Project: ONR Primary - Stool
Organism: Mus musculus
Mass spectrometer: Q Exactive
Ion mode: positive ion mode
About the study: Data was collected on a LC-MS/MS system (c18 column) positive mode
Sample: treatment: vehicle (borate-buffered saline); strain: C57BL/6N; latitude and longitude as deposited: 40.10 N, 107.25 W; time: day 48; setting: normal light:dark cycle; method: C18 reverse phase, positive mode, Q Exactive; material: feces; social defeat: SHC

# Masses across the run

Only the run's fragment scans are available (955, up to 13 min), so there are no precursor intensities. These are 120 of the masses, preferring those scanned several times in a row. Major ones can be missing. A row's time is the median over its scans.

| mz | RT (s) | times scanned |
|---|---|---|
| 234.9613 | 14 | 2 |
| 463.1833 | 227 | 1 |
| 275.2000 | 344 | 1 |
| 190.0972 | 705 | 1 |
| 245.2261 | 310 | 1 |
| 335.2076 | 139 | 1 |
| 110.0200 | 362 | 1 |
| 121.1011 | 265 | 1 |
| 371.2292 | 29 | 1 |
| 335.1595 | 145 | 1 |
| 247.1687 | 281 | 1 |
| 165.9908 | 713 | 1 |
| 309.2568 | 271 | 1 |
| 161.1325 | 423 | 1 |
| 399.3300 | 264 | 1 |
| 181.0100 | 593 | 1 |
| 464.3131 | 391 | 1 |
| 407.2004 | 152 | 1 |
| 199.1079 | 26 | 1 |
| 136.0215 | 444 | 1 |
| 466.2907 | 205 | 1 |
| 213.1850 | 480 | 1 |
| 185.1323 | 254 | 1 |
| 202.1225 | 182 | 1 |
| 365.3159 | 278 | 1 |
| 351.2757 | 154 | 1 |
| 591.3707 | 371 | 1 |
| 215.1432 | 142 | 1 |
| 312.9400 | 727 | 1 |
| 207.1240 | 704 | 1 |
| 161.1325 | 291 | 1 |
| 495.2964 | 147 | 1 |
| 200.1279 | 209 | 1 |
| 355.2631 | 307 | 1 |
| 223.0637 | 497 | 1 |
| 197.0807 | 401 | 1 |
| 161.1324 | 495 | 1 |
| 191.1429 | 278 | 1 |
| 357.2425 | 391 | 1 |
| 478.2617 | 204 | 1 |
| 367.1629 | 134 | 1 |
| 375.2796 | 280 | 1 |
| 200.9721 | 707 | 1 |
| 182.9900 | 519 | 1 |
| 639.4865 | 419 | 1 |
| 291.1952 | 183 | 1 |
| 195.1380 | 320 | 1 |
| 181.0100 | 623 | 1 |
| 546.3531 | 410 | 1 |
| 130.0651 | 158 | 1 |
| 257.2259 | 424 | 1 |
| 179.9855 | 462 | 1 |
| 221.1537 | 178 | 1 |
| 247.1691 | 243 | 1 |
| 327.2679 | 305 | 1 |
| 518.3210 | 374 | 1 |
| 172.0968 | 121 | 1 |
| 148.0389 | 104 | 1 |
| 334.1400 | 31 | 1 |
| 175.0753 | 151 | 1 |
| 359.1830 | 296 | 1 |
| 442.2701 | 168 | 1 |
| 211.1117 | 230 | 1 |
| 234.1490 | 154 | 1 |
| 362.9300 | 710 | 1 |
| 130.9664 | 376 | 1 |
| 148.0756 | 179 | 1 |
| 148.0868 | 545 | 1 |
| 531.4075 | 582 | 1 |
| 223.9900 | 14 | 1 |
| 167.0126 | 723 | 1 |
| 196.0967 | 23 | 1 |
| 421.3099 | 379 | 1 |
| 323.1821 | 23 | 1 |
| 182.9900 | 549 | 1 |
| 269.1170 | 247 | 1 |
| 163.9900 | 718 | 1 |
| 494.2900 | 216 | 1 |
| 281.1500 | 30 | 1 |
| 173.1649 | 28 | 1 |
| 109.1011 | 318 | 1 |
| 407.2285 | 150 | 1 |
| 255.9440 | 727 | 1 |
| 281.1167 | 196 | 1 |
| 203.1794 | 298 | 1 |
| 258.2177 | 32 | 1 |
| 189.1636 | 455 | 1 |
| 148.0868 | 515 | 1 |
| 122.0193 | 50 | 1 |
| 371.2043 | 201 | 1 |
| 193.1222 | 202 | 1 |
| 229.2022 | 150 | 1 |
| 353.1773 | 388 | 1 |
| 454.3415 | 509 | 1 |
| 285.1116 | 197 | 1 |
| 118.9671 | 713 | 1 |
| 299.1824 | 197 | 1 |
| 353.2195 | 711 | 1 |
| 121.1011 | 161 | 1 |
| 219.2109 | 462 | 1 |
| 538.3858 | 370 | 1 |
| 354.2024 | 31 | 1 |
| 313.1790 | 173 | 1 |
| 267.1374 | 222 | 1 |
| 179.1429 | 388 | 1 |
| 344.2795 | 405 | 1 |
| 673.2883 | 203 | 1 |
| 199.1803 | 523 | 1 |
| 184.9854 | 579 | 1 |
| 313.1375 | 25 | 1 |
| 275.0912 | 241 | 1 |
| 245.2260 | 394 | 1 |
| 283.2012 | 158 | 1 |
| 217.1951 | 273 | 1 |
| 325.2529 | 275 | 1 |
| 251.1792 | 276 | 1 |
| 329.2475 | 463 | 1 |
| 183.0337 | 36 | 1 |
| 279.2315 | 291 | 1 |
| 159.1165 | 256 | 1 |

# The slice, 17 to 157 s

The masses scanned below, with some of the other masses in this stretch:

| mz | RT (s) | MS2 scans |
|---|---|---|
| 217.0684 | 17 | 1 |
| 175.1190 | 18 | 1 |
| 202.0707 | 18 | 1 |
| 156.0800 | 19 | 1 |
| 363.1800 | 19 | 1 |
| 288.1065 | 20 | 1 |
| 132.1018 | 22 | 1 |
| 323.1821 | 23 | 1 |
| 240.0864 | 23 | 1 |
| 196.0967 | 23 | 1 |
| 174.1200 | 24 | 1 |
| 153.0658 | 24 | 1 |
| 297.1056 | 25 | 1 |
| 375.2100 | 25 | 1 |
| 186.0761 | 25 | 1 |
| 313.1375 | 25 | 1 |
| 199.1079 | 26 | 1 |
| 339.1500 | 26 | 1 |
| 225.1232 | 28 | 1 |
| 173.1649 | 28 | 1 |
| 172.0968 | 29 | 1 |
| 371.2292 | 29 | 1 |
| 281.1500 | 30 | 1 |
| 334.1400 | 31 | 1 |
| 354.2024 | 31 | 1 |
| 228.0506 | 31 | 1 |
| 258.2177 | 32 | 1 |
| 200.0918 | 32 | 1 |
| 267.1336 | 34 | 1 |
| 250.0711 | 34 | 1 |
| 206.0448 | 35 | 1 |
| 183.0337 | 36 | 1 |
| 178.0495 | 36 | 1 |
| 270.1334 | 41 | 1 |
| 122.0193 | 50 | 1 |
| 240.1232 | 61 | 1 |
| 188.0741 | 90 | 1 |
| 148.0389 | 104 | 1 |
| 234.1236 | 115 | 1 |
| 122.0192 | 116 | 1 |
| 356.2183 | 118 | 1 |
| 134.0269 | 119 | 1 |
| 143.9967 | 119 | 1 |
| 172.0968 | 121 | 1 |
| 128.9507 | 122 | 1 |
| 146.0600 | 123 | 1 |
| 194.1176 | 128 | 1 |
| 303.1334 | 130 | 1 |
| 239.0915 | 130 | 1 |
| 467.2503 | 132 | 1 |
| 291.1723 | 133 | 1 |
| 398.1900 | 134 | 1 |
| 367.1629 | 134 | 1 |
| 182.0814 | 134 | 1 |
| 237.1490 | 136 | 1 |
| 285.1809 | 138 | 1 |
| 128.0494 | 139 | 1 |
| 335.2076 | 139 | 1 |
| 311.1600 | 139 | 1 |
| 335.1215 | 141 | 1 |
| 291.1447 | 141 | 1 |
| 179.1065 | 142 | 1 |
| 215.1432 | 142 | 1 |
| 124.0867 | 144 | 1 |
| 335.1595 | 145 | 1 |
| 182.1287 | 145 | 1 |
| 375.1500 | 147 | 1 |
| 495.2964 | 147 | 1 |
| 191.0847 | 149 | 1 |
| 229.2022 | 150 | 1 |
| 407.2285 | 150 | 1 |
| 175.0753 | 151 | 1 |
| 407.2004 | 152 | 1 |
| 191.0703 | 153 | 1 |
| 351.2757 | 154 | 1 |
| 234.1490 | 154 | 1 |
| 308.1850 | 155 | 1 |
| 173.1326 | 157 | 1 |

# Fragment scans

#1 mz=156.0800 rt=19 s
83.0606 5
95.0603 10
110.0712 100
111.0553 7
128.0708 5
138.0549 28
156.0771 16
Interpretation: Unknown.

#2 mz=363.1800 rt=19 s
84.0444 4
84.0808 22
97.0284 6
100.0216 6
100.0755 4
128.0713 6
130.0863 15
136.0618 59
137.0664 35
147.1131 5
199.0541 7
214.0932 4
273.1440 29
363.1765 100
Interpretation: Low-mass fragments fit 147.1131 C6H15N2O2+, 136.0618 C5H6N5+, 130.0863 C6H12NO2+, 128.0713 C6H10NO2+, 97.0284 C5H5O2+, 84.0808 C5H10N+, 84.0444 C4H6NO+. Often a marker: 136.0618 (protonated adenine), 84.0808 (lysine or pipecolate immonium); isomers are possible.

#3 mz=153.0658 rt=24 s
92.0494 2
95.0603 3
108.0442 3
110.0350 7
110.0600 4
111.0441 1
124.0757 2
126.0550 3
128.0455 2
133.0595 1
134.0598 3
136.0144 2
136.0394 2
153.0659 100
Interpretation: Composition C7H9N2O2+; not identified further.

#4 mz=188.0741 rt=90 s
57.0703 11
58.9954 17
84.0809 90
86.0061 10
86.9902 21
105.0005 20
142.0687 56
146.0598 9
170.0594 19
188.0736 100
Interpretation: C8H14NO2S+; most likely C8H13NO2S as [M+H]+. No structure assigned. Estimated probability 0.90. Class: Carboxylic acids and derivatives.
Possible structures for C8H13NO2S [M+H]+ (probability):
2-butan-2-yl-4,5-dihydro-1,3-thiazole-4-carboxylic acid, CCC(C)C1=NC(C(=O)O)CS1, p=0.34
CCCCC1=NC(C(=O)O)CS1 (in silico), p=0.11
something else, p=0.55
Peak assignments:
57.0703 = C4H9+
58.9954 = C2H3S+
84.0809 = C5H10N+
86.0061 = C3H4NS+
86.9902 = C3H3OS+
105.0005 = C3H5O2S+ loss of C5H9N
142.0687 = C7H12NS+ loss of CH2O2
188.0736 = C8H14NO2S+ precursor

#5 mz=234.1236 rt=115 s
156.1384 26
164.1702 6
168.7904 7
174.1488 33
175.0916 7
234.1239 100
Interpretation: Low-mass fragments fit 174.1488 C9H20NO2+, 156.1384 C9H18NO+.

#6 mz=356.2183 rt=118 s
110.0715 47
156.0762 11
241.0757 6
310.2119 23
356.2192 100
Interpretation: Composition C17H30N3O5+; not identified further. This scan alone may not settle the call. Estimated probability 0.91.
Possible structures for C17H29N3O5 [M+H]+ (probability):
N(alpha)-acetyl-N(tele)-(1,4-dihydroxynonan-3-yl)-histidine, CCCCCC(O)C(CCO)n1cnc(CC(NC(C)=O)C(=O)O)c1, p=0.10
COC(CCCCCCCC(=O)NC(Cc1cnc[nH]1)C(=O)O)OC (in silico), p=0.05
something else, p=0.85
Peak assignments:
110.0715 = C5H8N3+
156.0762 = C6H10N3O2+
310.2119 = C16H28N3O3+ loss of CH2O2
356.2192 = C17H30N3O5+ precursor

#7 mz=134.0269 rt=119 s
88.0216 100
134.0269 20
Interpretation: Likely Thiazolidine-4-carboxylic acid, O=C(O)C1CSCN1 (C4H7NO2S, [M+H]+). Estimated probability 0.85. Class: Carboxylic acids and derivatives.
Possible structures for C4H7NO2S [M+H]+ (probability):
Thiazolidine-4-carboxylic acid, O=C(O)C1CSCN1, p=0.85
something else, p=0.15
Peak assignments:
88.0216 = C3H6NS+ loss of CH2O2
134.0269 = C4H8NO2S+ precursor

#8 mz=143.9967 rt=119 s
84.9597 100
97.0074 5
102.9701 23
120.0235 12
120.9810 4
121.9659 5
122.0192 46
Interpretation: Reads as inorganic or metal-containing ion. This scan alone may not settle the call. Estimated probability 0.78.

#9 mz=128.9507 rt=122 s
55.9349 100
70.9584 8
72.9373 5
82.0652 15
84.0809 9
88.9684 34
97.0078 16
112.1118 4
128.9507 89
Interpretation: Reads as inorganic or metal-containing ion. Estimated probability 0.80.

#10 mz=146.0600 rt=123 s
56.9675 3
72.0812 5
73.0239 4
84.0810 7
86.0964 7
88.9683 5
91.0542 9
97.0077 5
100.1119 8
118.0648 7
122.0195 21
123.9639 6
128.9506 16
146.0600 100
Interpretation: Tentative composition C9H8NO+. This scan alone may not settle the call.

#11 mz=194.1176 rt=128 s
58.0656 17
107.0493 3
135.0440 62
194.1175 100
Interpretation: [M]+ of C11H16NO2; best candidate, uncertain: (4-carboxyphenyl)methyl-trimethylazanium, C[N+](C)(C)Cc1ccc(C(=O)O)cc1. Estimated probability 0.58.
Possible structures for C11H16NO2 [M]+ (probability):
(4-carboxyphenyl)methyl-trimethylazanium, C[N+](C)(C)Cc1ccc(C(=O)O)cc1, p=0.58
(3-carboxyphenyl)methyl-trimethylazanium, C[N+](C)(C)Cc1cccc(C(=O)O)c1, p=0.06
something else, p=0.36
Peak assignments:
58.0656 = C3H8N+
107.0493 = C7H7O+ loss of C4H9NO
135.0440 = C8H7O2+ loss of C3H9N
194.1175 = C11H16NO2+ precursor

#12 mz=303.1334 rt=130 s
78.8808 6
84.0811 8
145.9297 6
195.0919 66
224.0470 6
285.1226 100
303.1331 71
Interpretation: [M+H]+ of C16H18N2O4; best candidate, uncertain: Aspergillspin B, OCC(O)C(O)CC(O)c1nccc2c1[nH]c1ccccc12. Estimated probability 0.51.
Possible structures for C16H18N2O4 [M+H]+ (probability):
Aspergillspin B, OCC(O)C(O)CC(O)c1nccc2c1[nH]c1ccccc12, p=0.51
something else, p=0.49
Peak assignments:
84.0811 = C5H10N+
195.0919 = C13H11N2+
285.1226 = C16H17N2O3+ loss of H2O
303.1331 = C16H19N2O4+ precursor

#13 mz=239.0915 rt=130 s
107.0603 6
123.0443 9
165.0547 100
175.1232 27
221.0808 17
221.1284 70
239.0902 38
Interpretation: Tentative composition C12H15O5+. The call may need more than this one scan. Estimated probability 0.82.
Peak assignments:
123.0443 = C7H7O2+
165.0547 = C9H9O3+ loss of C3H6O2
221.0808 = C12H13O4+ loss of H2O
239.0902 = C12H15O5+ precursor

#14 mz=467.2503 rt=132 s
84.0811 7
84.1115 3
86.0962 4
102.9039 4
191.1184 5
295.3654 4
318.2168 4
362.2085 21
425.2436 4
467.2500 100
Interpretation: C22H35N4O7+; most likely C22H34N4O7 as [M+H]+. No structure assigned. Estimated probability 0.78. Class: Carboxylic acids and derivatives. This scan alone may not settle the call.
Possible structures for C22H34N4O7 [M+H]+ (probability):
CC(=O)NC(CCCCN=c1ccn(CCCCC(NC(C)=O)C(=O)O)c(C)c1O)C(=O)O, p=0.11
something else, p=0.89
Peak assignments:
84.0811 = C5H10N+
86.0962 = C5H12N+
191.1184 = C11H15N2O+
318.2168 = C18H28N3O2+
362.2085 = C19H28N3O4+
467.2500 = C22H35N4O7+ precursor

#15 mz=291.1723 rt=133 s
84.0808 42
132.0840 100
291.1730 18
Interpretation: C13H27N2O3S+; most likely C13H26N2O3S as [M+H]+. No structure assigned. This scan alone may not settle the call. Estimated probability 0.81.
Peak assignments:
84.0808 = C5H10N+
132.0840 = C6H14NS+
291.1730 = C13H27N2O3S+ precursor

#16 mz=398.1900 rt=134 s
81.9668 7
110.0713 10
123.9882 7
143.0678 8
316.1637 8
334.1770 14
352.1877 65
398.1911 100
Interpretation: Tentative composition C18H28N3O7+. Estimated probability 0.64.
Peak assignments:
110.0713 = C5H8N3+
123.9882 = CH2NO6+
316.1637 = C14H24N2O6+•
334.1770 = C17H24N3O4+ loss of CH2O2 + H2O
352.1877 = C17H26N3O5+ loss of CH2O2
398.1911 = C18H28N3O7+ precursor

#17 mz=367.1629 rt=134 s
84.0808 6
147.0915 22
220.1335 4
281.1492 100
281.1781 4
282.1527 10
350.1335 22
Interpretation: Candidate ion formulas, none certain: C19H24N2NaO4+ 0.69. If right, neutral C19H24N2O4, [M+Na]+. Under C19H24N2NaO4+: assigned ions: 281.1492 C14H21N2O4+, 220.1335 C13H18NO2+, 147.0915 C9H11N2+, 84.0808 C5H10N+.

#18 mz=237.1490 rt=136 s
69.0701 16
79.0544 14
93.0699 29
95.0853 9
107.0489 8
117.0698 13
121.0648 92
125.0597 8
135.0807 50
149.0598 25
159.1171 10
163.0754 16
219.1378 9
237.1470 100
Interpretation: Candidate ion formulas, none certain: C14H21O3+ 0.79. Under C14H21O3+: fragments: 219.1378 C14H19O2+, 163.0754 C10H11O2+, 159.1171 C12H15+, 149.0598 C9H9O2+, 135.0807 C9H11O+, 125.0597 C7H9O2+, 121.0648 C8H9O+, 117.0698 C9H9+, 107.0489 C7H7O+, 95.0853 C7H11+, 93.0699 C7H9+, 79.0544 C6H7+, 69.0701 C5H9+. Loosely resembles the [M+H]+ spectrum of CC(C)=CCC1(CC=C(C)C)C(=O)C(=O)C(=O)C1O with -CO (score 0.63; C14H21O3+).

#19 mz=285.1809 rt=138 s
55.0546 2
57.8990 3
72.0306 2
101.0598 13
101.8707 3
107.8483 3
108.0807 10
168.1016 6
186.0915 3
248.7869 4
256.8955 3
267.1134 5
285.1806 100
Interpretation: Tentative composition C14H25N2O4+. Estimated probability 0.56.
Peak assignments:
55.0546 = C4H7+
101.0598 = C5H9O2+
108.0807 = C7H10N+
168.1016 = C9H14NO2+
186.0915 = C12H12NO+
285.1806 = C14H25N2O4+ precursor

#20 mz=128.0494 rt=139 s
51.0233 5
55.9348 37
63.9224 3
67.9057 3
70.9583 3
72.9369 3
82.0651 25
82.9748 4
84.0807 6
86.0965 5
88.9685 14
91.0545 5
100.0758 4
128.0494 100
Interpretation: Composition C9H6N+; not identified further. This ion alone may not settle the call.

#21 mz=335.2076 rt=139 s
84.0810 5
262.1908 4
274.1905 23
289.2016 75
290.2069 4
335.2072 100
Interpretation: Neutral losses: CH2O2 to 289.2016. Candidate ion formulas, none certain: C17H27N4O3+ 0.85. If right, neutral C17H26N4O3, [M+H]+. Under C17H27N4O3+: fragments: 289.2016 C16H25N4O+, 274.1905 C16H24N3O+, 262.1908 C15H24N3O+, 84.0810 C5H10N+.

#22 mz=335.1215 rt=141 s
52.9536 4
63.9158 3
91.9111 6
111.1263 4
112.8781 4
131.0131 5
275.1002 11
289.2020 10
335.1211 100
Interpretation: Composition C14H20N2NaO6+; not identified further. This ion alone may not settle the call.

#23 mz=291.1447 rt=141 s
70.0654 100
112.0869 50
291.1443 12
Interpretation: Tentative composition C14H19N4O3+. This scan alone may not settle the call. Estimated probability 0.70.
Peak assignments:
70.0654 = C4H8N+
112.0869 = C5H10N3+
291.1443 = C14H19N4O3+ precursor

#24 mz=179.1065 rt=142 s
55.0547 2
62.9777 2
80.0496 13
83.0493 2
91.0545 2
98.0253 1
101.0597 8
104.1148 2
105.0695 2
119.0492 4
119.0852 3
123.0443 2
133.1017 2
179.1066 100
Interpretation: Composition C11H15O2+; not identified further. Estimated probability 0.99.
Peak assignments:
55.0547 = C4H7+
83.0493 = C5H7O+ loss of C6H8O
91.0545 = C7H7+ loss of C4H8O2
101.0597 = C5H9O2+ loss of C6H6
105.0695 = C8H9+ loss of C3H6O2
119.0492 = C8H7O+ loss of C3H8O
119.0852 = C9H11+ loss of C2H4O2
123.0443 = C7H7O2+ loss of C4H8
133.1017 = C10H13+ loss of CH2O2
179.1066 = C11H15O2+ precursor

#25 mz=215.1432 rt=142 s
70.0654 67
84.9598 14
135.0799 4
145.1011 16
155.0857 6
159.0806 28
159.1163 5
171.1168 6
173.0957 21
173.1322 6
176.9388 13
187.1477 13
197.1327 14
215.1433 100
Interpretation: Neutral losses: H2O to 197.1327, CO to 187.1477, C3H6 to 173.0957, C4H8 to 159.0806. Low-mass fragments fit 173.1322 C13H17+, 171.1168 C13H15+, 159.1163 C12H15+, 155.0857 C12H11+, 145.1011 C11H13+.

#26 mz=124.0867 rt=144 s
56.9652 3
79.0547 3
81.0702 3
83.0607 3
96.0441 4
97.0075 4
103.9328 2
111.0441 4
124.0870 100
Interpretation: Tentative composition C6H10N3+.

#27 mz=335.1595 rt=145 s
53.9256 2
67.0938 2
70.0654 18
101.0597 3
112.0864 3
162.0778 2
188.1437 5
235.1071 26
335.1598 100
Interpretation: Tentative composition C17H23N2O5+. Estimated probability 0.60.
Peak assignments:
70.0654 = C4H8N+
101.0597 = C5H9O2+
188.1437 = C13H18N+
235.1071 = C12H15N2O3+
335.1598 = C17H23N2O5+ precursor

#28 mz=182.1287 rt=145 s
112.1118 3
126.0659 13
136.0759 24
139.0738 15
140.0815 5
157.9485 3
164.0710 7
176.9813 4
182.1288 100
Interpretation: C9H16N3O+; most likely C9H15N3O as [M+H]+. No structure assigned. Estimated probability 0.71.
Peak assignments:
112.1118 = C7H14N+ loss of C2H2N2O
126.0659 = C5H8N3O+ loss of C4H8
136.0759 = C8H10NO+ loss of CH6N2
139.0738 = C6H9N3O+•
140.0815 = C6H10N3O+ loss of C3H6
182.1288 = C9H16N3O+ precursor

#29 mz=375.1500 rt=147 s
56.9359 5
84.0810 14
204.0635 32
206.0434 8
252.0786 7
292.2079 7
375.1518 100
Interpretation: Tentative composition C17H24N2NaO6+. Estimated probability 0.76.
Peak assignments:
84.0810 = C5H10N+
204.0635 = C9H11NNaO3+
206.0434 = C8H9NNaO4+
252.0786 = C16H12O3+•
375.1518 = C17H24N2NaO6+ precursor

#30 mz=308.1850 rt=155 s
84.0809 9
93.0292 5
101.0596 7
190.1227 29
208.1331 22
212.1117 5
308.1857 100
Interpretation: Tentative composition C17H26NO4+. Estimated probability 0.77.
Peak assignments:
84.0809 = C5H10N+
101.0596 = C5H9O2+
190.1227 = C12H16NO+
208.1331 = C12H18NO2+
308.1857 = C17H26NO4+ precursor

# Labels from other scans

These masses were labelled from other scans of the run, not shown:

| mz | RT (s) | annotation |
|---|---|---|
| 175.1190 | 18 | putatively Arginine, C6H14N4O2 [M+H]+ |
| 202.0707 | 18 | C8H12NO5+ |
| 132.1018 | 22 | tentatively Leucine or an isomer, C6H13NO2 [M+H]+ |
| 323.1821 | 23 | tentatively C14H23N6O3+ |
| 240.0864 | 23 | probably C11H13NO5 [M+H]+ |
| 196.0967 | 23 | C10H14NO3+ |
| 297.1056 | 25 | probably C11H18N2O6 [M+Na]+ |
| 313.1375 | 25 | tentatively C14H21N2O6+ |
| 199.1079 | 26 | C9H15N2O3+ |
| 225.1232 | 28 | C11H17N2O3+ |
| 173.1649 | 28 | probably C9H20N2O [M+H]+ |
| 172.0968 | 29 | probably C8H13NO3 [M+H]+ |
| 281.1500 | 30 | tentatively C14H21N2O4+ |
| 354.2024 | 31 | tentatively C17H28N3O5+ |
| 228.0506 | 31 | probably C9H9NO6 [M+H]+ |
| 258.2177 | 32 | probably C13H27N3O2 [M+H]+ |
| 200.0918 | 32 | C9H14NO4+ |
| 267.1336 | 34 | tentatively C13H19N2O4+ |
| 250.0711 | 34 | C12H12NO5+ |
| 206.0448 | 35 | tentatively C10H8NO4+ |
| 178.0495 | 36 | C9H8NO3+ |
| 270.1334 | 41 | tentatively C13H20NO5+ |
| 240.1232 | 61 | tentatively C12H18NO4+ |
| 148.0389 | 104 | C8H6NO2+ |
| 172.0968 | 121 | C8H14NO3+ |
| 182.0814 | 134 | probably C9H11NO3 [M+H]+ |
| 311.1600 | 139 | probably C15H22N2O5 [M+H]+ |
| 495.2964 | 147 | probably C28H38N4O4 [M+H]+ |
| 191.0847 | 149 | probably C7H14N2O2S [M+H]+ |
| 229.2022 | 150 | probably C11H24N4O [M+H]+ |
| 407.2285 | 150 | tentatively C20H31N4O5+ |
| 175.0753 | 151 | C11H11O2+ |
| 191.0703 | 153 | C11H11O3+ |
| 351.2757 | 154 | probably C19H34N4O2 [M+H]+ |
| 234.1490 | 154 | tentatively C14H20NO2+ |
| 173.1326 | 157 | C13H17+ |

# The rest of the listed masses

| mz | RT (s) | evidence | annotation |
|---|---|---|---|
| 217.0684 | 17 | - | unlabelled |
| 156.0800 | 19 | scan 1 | unlabelled |
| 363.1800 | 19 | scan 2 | unlabelled |
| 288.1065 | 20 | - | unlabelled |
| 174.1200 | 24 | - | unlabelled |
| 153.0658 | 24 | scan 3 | probably C7H9N2O2+ |
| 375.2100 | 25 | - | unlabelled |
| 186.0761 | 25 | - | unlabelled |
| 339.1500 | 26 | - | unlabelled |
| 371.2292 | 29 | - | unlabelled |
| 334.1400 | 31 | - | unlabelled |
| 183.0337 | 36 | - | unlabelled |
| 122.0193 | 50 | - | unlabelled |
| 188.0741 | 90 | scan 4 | probably C8H13NO2S [M+H]+ |
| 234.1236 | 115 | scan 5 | unlabelled |
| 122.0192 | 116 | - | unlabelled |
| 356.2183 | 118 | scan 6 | probably C17H30N3O5+ |
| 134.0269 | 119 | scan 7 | likely Thiazolidine-4-carboxylic acid, C4H7NO2S [M+H]+ |
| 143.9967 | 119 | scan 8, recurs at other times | probably an inorganic or metal-containing ion (perhaps background, or a peak's tail) |
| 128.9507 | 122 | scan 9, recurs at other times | probably an inorganic or metal-containing ion (perhaps background, or a peak's tail) |
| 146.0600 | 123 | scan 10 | tentatively C9H8NO+ |
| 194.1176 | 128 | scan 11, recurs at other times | tentatively (4-carboxyphenyl)methyl-trimethylazanium, C11H16NO2 [M]+, usually a lab contaminant (perhaps background, or a peak's tail) |
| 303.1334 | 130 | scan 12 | tentatively Aspergillspin B, C16H18N2O4 [M+H]+ |
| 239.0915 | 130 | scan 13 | tentatively C12H15O5+ |
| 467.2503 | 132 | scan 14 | probably C22H34N4O7 [M+H]+ |
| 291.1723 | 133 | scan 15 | probably C13H26N2O3S [M+H]+ |
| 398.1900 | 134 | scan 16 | tentatively C18H28N3O7+ |
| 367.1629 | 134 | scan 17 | unlabelled |
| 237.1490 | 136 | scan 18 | unlabelled |
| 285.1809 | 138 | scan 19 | tentatively C14H25N2O4+ |
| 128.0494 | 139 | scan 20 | probably C9H6N+ |
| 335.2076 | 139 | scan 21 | unlabelled |
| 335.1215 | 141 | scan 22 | probably C14H20N2NaO6+ |
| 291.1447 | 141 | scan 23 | tentatively C14H19N4O3+ |
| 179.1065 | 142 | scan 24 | C11H15O2+ |
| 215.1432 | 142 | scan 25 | unlabelled |
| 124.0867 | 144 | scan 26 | tentatively C6H10N3+ |
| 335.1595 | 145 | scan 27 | tentatively C17H23N2O5+ |
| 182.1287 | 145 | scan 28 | probably C9H15N3O [M+H]+ |
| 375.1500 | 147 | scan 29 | tentatively C17H24N2NaO6+ |
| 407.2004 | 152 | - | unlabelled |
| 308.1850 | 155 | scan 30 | tentatively C17H26NO4+ |